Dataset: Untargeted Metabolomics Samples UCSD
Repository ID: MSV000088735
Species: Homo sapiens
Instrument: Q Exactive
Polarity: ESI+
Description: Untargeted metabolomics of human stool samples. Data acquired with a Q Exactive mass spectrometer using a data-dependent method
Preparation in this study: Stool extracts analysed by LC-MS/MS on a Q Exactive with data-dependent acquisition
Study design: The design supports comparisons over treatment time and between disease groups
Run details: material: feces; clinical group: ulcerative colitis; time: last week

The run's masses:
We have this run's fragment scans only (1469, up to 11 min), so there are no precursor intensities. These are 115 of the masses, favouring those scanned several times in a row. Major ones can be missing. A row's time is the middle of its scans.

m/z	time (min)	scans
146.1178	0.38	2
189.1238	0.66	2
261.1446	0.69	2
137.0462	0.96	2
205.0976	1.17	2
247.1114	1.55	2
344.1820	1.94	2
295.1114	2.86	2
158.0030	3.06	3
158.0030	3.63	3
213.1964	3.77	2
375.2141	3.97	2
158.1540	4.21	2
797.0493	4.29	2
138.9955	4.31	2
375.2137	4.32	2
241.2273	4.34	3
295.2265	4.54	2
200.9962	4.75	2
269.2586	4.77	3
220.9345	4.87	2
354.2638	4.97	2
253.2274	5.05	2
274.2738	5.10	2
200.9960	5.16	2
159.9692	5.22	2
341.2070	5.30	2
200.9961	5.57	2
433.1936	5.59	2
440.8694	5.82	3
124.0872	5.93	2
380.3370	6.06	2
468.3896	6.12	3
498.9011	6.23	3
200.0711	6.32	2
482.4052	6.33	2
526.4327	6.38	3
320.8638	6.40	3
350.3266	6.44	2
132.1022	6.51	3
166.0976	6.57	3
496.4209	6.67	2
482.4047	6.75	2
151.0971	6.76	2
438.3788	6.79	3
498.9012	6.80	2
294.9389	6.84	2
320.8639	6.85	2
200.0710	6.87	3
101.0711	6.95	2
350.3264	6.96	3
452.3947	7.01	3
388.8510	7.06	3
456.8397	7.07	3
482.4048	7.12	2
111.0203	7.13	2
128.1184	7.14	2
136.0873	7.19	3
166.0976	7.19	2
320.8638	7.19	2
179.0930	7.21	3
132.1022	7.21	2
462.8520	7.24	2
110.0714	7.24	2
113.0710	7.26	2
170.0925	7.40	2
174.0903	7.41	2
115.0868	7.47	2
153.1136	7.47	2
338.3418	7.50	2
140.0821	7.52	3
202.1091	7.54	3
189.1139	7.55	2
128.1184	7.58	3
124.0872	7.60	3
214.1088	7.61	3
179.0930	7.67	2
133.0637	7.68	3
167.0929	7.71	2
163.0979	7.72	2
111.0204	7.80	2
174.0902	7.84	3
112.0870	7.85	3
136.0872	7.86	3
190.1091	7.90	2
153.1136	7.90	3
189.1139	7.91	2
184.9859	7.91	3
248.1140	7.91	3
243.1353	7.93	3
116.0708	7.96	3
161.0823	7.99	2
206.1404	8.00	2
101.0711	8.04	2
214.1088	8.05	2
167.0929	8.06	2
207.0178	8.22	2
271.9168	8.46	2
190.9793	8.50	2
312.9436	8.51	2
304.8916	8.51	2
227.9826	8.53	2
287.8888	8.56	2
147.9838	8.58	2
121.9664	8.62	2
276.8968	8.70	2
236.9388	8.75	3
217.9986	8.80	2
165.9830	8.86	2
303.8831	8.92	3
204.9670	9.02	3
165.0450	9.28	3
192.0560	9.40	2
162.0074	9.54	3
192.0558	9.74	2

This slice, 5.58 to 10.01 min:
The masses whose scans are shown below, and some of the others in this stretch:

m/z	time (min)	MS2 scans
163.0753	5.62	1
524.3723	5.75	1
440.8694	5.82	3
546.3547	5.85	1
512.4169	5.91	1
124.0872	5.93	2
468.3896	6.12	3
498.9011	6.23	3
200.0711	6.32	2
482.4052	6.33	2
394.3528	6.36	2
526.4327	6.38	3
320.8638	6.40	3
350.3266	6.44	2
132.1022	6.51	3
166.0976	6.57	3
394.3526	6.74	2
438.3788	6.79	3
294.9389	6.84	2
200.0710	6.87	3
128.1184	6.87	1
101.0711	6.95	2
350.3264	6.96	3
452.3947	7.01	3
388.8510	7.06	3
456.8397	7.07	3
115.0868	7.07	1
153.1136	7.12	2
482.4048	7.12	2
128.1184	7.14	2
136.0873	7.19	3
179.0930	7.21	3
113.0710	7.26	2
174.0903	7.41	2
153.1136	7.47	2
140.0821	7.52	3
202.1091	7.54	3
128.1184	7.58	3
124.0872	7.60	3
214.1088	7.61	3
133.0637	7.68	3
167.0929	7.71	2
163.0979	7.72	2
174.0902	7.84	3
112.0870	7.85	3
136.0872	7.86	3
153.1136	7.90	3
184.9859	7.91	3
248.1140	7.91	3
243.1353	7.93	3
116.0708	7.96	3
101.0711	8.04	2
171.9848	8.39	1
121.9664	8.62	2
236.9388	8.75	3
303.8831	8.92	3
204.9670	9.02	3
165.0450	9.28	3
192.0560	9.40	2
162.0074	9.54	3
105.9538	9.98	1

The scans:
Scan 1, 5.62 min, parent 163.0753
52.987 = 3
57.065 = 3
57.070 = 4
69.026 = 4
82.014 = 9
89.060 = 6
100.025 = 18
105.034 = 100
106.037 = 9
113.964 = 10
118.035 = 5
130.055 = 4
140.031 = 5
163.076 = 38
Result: Composition C10H11O2+; not identified further. May be an in-source fragment. Confidence 0.94.
Peak formulas, by exact mass:
- 105.034 C7H5O+ (C3H6O lost)
- 163.076 C10H11O2+ (precursor)

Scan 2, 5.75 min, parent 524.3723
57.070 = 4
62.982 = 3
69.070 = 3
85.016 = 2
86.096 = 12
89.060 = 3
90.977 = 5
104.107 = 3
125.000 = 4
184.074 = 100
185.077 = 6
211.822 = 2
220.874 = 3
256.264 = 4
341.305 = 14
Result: Lipid: LPC 18:0 (C26H54NO7P, [M+H]+).
Peak formulas, by exact mass:
- 86.096 C5H12N+
- 184.074 C5H15NO4P+
- 256.264 C16H34NO+
- 341.305 C21H41O3+

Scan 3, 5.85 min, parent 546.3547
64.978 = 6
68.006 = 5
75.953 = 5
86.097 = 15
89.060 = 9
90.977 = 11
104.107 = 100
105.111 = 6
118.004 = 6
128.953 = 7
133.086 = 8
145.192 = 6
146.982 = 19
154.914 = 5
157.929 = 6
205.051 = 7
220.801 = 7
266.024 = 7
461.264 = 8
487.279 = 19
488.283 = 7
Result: [M+Na]+ of C26H54NO7P. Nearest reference: LPC 18:0; the fit is partial.
Peak formulas, by exact mass:
- 86.097 C5H12N+
- 104.107 C5H14NO+
- 146.982 C2H5NaO4P+
- 487.279 C23H45NaO7P+ (C3H9N lost)

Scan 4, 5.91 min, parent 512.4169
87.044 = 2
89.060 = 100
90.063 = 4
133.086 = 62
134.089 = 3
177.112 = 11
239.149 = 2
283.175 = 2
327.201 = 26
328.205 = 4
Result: Ion C26H58NO8+, likely [M+NH4]+ of C26H54O8; structure open. Confidence 0.96.
Peak formulas, by exact mass:
- 89.060 C4H9O2+
- 133.086 C6H13O3+
- 177.112 C8H17O4+
- 327.201 C14H31O8+

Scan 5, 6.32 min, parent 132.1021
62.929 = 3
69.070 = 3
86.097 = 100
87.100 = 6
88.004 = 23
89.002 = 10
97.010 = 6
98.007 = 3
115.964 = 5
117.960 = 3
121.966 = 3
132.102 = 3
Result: Ion C6H14NO2+, likely [M+H]+ of C6H13NO2; structure open. Confidence 0.99. Class: Carboxylic acids and derivatives.
Candidates for C6H13NO2 [M+H]+, with the chance of each:
- Leucine, CC(C)CC(N)C(=O)O, p=0.13
- Isoleucine, CCC(C)C(N)C(=O)O, p=0.06
- Norleucine, CCCCC(N)C(=O)O, p=0.04
- none of these, p=0.77
Peak formulas, by exact mass:
- 86.097 C5H12N+ (CH2O2 lost)
- 132.102 C6H14NO2+ (precursor)

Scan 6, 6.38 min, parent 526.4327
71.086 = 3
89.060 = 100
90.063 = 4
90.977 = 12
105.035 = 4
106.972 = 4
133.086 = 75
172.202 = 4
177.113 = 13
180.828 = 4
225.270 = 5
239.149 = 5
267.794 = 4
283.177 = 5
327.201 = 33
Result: Ion C27H60NO8+, likely [M+NH4]+ of C27H56O8; structure open. Confidence 0.97. Class: Organooxygen compounds.
Candidates for C27H56O8 [M+NH4]+, with the chance of each:
- CCCCCCCCCCCCCOCCOCCOCCOCCOCCOCCOCCO, p=0.19
- CCCCCCCCCCCC(C)OCCOCCOCCOCCOCCOCCOCCO (in silico), p=0.10
- none of these, p=0.71
Peak formulas, by exact mass:
- 105.035 C7H5O+
- 239.149 C10H23O6+
- 283.177 C12H27O7+
- 327.201 C14H31O8+

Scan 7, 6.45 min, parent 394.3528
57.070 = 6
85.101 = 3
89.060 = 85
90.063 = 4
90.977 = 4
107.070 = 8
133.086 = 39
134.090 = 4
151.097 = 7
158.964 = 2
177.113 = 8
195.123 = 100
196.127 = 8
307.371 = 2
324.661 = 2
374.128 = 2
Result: Ion C21H48NO5+, likely [M+NH4]+ of C21H44O5; structure open. Confidence 0.98. Class: Organooxygen compounds.
Candidates for C21H44O5 [M+NH4]+, with the chance of each:
- 2-[2-[2-(2-tridecoxyethoxy)ethoxy]ethoxy]ethanol, CCCCCCCCCCCCCOCCOCCOCCOCCO, p=0.13
- 2-[2-[2-(2-tridecan-7-yloxyethoxy)ethoxy]ethoxy]ethanol, CCCCCCC(CCCCCC)OCCOCCOCCOCCO, p=0.06
- CCCCCCCCCCCC(C)OCCOCCOCCOCCO (in silico), p=0.04
- none of these, p=0.77
Peak formulas, by exact mass:
- 57.070 C4H9+
- 107.070 C4H11O3+
- 151.097 C6H15O4+
- 195.123 C8H19O5+

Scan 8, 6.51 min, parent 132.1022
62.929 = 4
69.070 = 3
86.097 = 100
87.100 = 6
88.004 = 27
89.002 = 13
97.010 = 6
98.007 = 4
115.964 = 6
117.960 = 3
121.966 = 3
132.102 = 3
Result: Ion C6H14NO2+, likely [M+H]+ of C6H13NO2; structure open. Confidence 0.99. Class: Carboxylic acids and derivatives.
Candidates for C6H13NO2 [M+H]+, with the chance of each:
- Leucine, CC(C)CC(N)C(=O)O, p=0.13
- Isoleucine, CCC(C)C(N)C(=O)O, p=0.06
- Norleucine, CCCCC(N)C(=O)O, p=0.04
- none of these, p=0.77
Peak formulas, by exact mass:
- 86.097 C5H12N+ (CH2O2 lost)
- 132.102 C6H14NO2+ (precursor)

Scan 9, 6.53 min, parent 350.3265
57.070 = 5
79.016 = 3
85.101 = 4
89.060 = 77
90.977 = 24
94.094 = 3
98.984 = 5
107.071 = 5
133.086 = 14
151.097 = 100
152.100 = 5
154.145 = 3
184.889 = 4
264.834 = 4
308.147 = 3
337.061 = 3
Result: Ion C19H44NO4+, likely [M+NH4]+ of C19H40O4; structure open. Confidence 0.94. Class: Organooxygen compounds.
Candidates for C19H40O4 [M+NH4]+, with the chance of each:
- 2-[2-(2-tridecoxyethoxy)ethoxy]ethanol, CCCCCCCCCCCCCOCCOCCOCCO, p=0.50
- 2-[2-(2-tridecan-2-yloxyethoxy)ethoxy]ethanol, CCCCCCCCCCCC(C)OCCOCCOCCO, p=0.09
- none of these, p=0.41
Peak formulas, by exact mass:
- 57.070 C4H9+
- 85.101 C6H13+
- 107.071 C4H11O3+
- 151.097 C6H15O4+

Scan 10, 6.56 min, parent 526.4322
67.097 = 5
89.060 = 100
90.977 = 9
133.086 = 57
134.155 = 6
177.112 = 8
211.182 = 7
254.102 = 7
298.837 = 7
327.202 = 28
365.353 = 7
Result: Ion C27H60NO8+, likely [M+NH4]+ of C27H56O8; structure open. Confidence 0.96. Class: Organooxygen compounds.
Candidates for C27H56O8 [M+NH4]+, with the chance of each:
- CCCCCCCCCCCCCOCCOCCOCCOCCOCCOCCOCCO, p=0.19
- CCCCCCCCCCCC(C)OCCOCCOCCOCCOCCOCCOCCO (in silico), p=0.10
- none of these, p=0.71
Peak formulas, by exact mass:
- 327.202 C14H31O8+

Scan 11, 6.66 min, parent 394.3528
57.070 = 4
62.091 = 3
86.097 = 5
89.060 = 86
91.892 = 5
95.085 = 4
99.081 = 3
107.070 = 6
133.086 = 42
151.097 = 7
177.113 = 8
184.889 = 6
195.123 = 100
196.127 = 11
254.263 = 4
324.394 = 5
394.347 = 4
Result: Ion C21H48NO5+, likely [M+NH4]+ of C21H44O5; structure open. Confidence 0.97.
Candidates for C21H44O5 [M+NH4]+, with the chance of each:
- 2-[2-[2-(2-tridecoxyethoxy)ethoxy]ethoxy]ethanol, CCCCCCCCCCCCCOCCOCCOCCOCCO, p=0.13
- 2-[2-[2-(2-tridecan-7-yloxyethoxy)ethoxy]ethoxy]ethanol, CCCCCCC(CCCCCC)OCCOCCOCCOCCO, p=0.06
- CCCCCCCCCCCC(C)OCCOCCOCCOCCO (in silico), p=0.04
- none of these, p=0.77
Peak formulas, by exact mass:
- 57.070 C4H9+
- 107.070 C4H11O3+
- 151.097 C6H15O4+
- 195.123 C8H19O5+

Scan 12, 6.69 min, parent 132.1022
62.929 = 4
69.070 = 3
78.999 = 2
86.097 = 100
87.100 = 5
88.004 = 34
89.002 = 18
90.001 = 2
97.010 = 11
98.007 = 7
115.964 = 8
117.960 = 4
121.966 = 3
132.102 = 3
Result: Ion C6H14NO2+, likely [M+H]+ of C6H13NO2; structure open. Confidence 0.99. Class: Carboxylic acids and derivatives.
Candidates for C6H13NO2 [M+H]+, with the chance of each:
- Leucine, CC(C)CC(N)C(=O)O, p=0.13
- Isoleucine, CCC(C)C(N)C(=O)O, p=0.06
- Norleucine, CCCCC(N)C(=O)O, p=0.04
- none of these, p=0.77
Peak formulas, by exact mass:
- 86.097 C5H12N+ (CH2O2 lost)
- 132.102 C6H14NO2+ (precursor)

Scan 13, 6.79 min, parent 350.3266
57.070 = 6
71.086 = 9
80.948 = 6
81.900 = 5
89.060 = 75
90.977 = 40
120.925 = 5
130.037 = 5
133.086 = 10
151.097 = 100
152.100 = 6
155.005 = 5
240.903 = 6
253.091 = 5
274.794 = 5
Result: Ion C19H44NO4+, likely [M+NH4]+ of C19H40O4; structure open. Confidence 0.92. Class: Organooxygen compounds.
Candidates for C19H40O4 [M+NH4]+, with the chance of each:
- 2-[2-(2-tridecoxyethoxy)ethoxy]ethanol, CCCCCCCCCCCCCOCCOCCOCCO, p=0.50
- 2-[2-(2-tridecan-2-yloxyethoxy)ethoxy]ethanol, CCCCCCCCCCCC(C)OCCOCCOCCO, p=0.09
- none of these, p=0.41
Peak formulas, by exact mass:
- 57.070 C4H9+
- 71.086 C5H11+
- 151.097 C6H15O4+

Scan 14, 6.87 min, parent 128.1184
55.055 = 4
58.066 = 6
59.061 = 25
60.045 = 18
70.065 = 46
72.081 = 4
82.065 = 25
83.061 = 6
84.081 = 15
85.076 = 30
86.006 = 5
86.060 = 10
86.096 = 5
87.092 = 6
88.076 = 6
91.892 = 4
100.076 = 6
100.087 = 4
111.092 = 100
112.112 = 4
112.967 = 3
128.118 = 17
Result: Composition C6H14N3+; not identified further. Confidence 1.00.
Candidates for C6H13N3 [M+H]+, with the chance of each:
- 2-(2-methyl-4,5-dihydroimidazol-1-yl)ethanamine, CC1=NCCN1CCN, p=0.10
- none of these, p=0.90
Peak formulas, by exact mass:
- 55.055 C4H7+ (C2H7N3 lost)
- 58.066 C3H8N+ (C3H6N2 lost)
- 59.061 C2H7N2+ (C4H7N lost)
- 70.065 C4H8N+ (C2H6N2 lost)
- 82.065 C5H8N+ (CH6N2 lost)
- 83.061 C4H7N2+ (C2H7N lost)
- 84.081 C5H10N+ (CH4N2 lost)
- 85.076 C4H9N2+ (C2H5N lost)
- 86.096 C5H12N+ (CH2N2 lost)
- 87.092 C4H11N2+ (C2H3N lost)
- 111.092 C6H11N2+ (NH3 lost)
- 128.118 C6H14N3+ (precursor)

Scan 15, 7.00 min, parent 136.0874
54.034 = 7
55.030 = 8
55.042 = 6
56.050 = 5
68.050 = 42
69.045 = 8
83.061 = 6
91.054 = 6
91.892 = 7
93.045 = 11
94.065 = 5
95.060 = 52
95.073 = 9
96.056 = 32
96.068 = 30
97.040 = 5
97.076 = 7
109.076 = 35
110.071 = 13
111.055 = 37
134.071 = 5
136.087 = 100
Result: Composition C7H10N3+; not identified further. Confidence 0.94.
Peak formulas, by exact mass:
- 54.034 C3H4N+ (C4H6N2 lost)
- 55.030 C2H3N2+ (C5H7N lost)
- 56.050 C3H6N+ (C4H4N2 lost)
- 68.050 C4H6N+ (C3H4N2 lost)
- 69.045 C3H5N2+ (C4H5N lost)
- 83.061 C4H7N2+ (C3H3N lost)
- 93.045 C5H5N2+ (C2H5N lost)
- 94.065 C6H8N+ (CH2N2 lost)
- 95.060 C5H7N2+ (C2H3N lost)
- 96.056 C4H6N3+ (C3H4 lost)
- 97.076 C5H9N2+ (C2HN lost)
- 109.076 C6H9N2+ (HCN lost)
- 110.071 C5H8N3+ (C2H2 lost)
- 136.087 C7H10N3+ (precursor)

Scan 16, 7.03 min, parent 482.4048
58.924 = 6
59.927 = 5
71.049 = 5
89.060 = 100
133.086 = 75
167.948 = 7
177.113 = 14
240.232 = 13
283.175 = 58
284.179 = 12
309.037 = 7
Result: Ion C25H56NO7+, likely [M+NH4]+ of C25H52O7; structure open. Confidence 0.91. Class: Organooxygen compounds.
Candidates for C25H52O7 [M+NH4]+, with the chance of each:
- CCCCCCCCCCCCCOCCOCCOCCOCCOCCOCCO, p=0.28
- CCCCCCCCCCCC(C)OCCOCCOCCOCCOCCOCCO (in silico), p=0.06
- none of these, p=0.66
Peak formulas, by exact mass:
- 71.049 C4H7O+
- 240.232 C15H30NO+
- 283.175 C12H27O7+

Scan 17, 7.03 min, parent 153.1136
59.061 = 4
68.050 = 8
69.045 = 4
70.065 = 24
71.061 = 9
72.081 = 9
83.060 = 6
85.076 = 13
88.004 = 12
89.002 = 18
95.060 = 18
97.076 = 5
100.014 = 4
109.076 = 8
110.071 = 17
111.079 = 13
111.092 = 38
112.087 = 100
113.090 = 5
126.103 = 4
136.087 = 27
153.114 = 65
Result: Composition C7H13N4+; not identified further. Confidence 1.00.
Peak formulas, by exact mass:
- 59.061 C2H7N2+ (C5H6N2 lost)
- 68.050 C4H6N+ (C3H7N3 lost)
- 70.065 C4H8N+ (C3H5N3 lost)
- 71.061 C3H7N2+ (C4H6N2 lost)
- 72.081 C4H10N+ (C3H3N3 lost)
- 83.060 C4H7N2+ (C3H6N2 lost)
- 85.076 C4H9N2+ (C3H4N2 lost)
- 95.060 C5H7N2+ (C2H6N2 lost)
- 97.076 C5H9N2+ (C2H4N2 lost)
- 109.076 C6H9N2+ (CH4N2 lost)
- 110.071 C5H8N3+ (C2H5N lost)
- 111.092 C6H11N2+ (CH2N2 lost)
- 112.087 C5H10N3+ (C2H3N lost)
- 126.103 C6H12N3+ (HCN lost)
- 136.087 C7H10N3+ (NH3 lost)
- 153.114 C7H13N4+ (precursor)

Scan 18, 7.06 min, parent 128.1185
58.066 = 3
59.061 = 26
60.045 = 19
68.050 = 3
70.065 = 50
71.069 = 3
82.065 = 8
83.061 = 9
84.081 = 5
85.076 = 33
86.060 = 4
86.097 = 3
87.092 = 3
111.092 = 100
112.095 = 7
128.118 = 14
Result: Composition C6H14N3+; not identified further. Confidence 1.00.
Candidates for C6H13N3 [M+H]+, with the chance of each:
- 2-(2-methyl-4,5-dihydroimidazol-1-yl)ethanamine, CC1=NCCN1CCN, p=0.10
- none of these, p=0.90
Peak formulas, by exact mass:
- 59.061 C2H7N2+ (C4H7N lost)
- 70.065 C4H8N+ (C2H6N2 lost)
- 82.065 C5H8N+ (CH6N2 lost)
- 83.061 C4H7N2+ (C2H7N lost)
- 84.081 C5H10N+ (CH4N2 lost)
- 85.076 C4H9N2+ (C2H5N lost)
- 111.092 C6H11N2+ (NH3 lost)
- 128.118 C6H14N3+ (precursor)

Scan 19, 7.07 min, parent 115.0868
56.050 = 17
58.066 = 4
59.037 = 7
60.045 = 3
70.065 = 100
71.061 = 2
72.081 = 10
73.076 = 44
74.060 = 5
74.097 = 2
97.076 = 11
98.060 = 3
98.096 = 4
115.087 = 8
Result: Ion C5H11N2O+, likely [M+H]+ of C5H10N2O; structure open. Confidence 0.98.
Candidates for C5H10N2O [M+H]+, with the chance of each:
- N'-prop-1-en-2-ylacetohydrazide, C=C(C)NNC(C)=O, p=0.08
- N'-[(E)-prop-1-enyl]acetohydrazide, CC=CNNC(C)=O, p=0.06
- none of these, p=0.86
Peak formulas, by exact mass:
- 56.050 C3H6N+ (C2H5NO lost)
- 58.066 C3H8N+ (C2H3NO lost)
- 70.065 C4H8N+ (CH3NO lost)
- 72.081 C4H10N+ (HNCO lost)
- 73.076 C3H9N2+ (C2H2O lost)
- 74.060 C3H8NO+ (C2H3N lost)
- 97.076 C5H9N2+ (H2O lost)
- 115.087 C5H11N2O+ (precursor)

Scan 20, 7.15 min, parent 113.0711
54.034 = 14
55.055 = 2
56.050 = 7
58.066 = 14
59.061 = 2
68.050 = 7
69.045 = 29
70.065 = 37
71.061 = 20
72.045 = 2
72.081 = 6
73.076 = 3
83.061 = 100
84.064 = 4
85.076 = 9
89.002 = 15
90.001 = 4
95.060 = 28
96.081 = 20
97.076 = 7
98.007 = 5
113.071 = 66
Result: Ion C5H9N2O+, likely [M+H]+ of C5H8N2O; structure open. Confidence 0.77.
Peak formulas, by exact mass:
- 54.034 C3H4N+ (C2H5NO lost)
- 56.050 C3H6N+ (C2H3NO lost)
- 58.066 C3H8N+ (C2HNO lost)
- 68.050 C4H6N+ (CH3NO lost)
- 69.045 C3H5N2+ (C2H4O lost)
- 70.065 C4H8N+ (HNCO lost)
- 71.061 C3H7N2+ (C2H2O lost)
- 83.061 C4H7N2+ (CH2O lost)
- 85.076 C4H9N2+ (CO lost)
- 95.060 C5H7N2+ (H2O lost)
- 113.071 C5H9N2O+ (precursor)

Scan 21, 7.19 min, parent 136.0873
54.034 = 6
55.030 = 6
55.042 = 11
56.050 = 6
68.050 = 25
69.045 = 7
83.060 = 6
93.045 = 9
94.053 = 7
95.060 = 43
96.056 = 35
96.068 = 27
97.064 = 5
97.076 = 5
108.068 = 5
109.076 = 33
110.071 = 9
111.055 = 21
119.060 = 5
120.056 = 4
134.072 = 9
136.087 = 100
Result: Composition C7H10N3+; not identified further. Confidence 0.94.
Peak formulas, by exact mass:
- 54.034 C3H4N+ (C4H6N2 lost)
- 55.030 C2H3N2+ (C5H7N lost)
- 56.050 C3H6N+ (C4H4N2 lost)
- 68.050 C4H6N+ (C3H4N2 lost)
- 69.045 C3H5N2+ (C4H5N lost)
- 83.060 C4H7N2+ (C3H3N lost)
- 93.045 C5H5N2+ (C2H5N lost)
- 94.053 C5H6N2+•
- 95.060 C5H7N2+ (C2H3N lost)
- 96.056 C4H6N3+ (C3H4 lost)
- 97.076 C5H9N2+ (C2HN lost)
- 108.068 C6H8N2+•
- 109.076 C6H9N2+ (HCN lost)
- 110.071 C5H8N3+ (C2H2 lost)
- 119.060 C7H7N2+ (NH3 lost)
- 120.056 C6H6N3+ (CH4 lost)
- 136.087 C7H10N3+ (precursor)

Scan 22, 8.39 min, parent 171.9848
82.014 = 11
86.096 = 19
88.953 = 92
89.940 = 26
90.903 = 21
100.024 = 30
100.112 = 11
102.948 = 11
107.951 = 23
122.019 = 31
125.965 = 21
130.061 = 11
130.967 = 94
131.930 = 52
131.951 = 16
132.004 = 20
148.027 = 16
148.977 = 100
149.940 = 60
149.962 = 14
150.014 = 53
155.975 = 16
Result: Reads as inorganic or metal-containing ion. Confidence 0.80.

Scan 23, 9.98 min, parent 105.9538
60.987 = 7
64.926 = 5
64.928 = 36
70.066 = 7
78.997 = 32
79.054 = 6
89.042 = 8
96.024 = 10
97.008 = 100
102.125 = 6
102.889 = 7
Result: No formula scored well. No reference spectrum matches.

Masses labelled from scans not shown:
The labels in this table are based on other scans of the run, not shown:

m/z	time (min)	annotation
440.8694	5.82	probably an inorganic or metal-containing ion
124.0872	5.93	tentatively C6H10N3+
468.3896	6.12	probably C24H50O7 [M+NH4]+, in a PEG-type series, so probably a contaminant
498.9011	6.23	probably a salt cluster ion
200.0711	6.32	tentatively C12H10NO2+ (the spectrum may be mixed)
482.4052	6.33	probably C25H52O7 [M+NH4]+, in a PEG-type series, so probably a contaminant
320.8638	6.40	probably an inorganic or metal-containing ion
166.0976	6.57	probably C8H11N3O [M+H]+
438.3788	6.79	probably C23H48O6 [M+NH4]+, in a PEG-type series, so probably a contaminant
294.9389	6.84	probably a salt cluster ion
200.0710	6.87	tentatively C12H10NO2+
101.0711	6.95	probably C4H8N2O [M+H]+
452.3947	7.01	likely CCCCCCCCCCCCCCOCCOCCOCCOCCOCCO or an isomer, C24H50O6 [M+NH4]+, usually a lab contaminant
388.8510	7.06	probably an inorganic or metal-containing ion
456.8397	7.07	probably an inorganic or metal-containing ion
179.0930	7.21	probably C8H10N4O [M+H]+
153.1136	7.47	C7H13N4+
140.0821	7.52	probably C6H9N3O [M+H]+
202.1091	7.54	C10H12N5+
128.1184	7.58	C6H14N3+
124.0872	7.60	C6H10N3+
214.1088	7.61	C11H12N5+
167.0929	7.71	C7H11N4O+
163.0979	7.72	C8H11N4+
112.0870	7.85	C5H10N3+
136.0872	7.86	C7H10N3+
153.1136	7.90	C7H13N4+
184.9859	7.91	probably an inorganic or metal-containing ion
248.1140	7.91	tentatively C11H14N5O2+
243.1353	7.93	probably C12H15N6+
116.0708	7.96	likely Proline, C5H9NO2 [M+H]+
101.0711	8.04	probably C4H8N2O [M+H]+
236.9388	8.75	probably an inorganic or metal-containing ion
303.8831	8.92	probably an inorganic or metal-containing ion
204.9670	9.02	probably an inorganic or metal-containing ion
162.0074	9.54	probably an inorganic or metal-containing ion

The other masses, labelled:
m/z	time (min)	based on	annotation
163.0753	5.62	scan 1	C10H11O2+
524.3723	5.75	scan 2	LPC 18:0, C26H54NO7P [M+H]+
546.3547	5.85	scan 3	tentatively LPC 18:0 or an isomer, C26H54NO7P [M+Na]+
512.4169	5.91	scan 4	probably C26H54O8 [M+NH4]+, in a PEG-type series, so probably a contaminant
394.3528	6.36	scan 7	probably C21H44O5 [M+NH4]+, in a PEG-type series, so probably a contaminant
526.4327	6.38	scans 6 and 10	probably C27H56O8 [M+NH4]+, in a PEG-type series, so probably a contaminant
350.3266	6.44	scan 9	probably C19H40O4 [M+NH4]+, in a PEG-type series, so probably a contaminant
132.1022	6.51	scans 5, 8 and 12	probably C6H13NO2 [M+H]+
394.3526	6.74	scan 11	probably C21H44O5 [M+NH4]+, in a PEG-type series, so probably a contaminant
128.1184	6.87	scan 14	C6H14N3+
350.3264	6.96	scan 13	probably C19H40O4 [M+NH4]+, in a PEG-type series, so probably a contaminant
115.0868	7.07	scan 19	probably C5H10N2O [M+H]+
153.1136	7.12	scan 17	C7H13N4+
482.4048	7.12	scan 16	probably C25H52O7 [M+NH4]+, in a PEG-type series, so probably a contaminant
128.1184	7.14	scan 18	C6H14N3+
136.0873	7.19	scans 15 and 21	C7H10N3+
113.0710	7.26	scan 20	probably C5H8N2O [M+H]+
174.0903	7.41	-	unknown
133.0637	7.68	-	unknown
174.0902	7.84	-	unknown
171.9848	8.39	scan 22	probably an inorganic or metal-containing ion
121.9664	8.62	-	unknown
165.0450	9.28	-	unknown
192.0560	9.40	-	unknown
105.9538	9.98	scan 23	unknown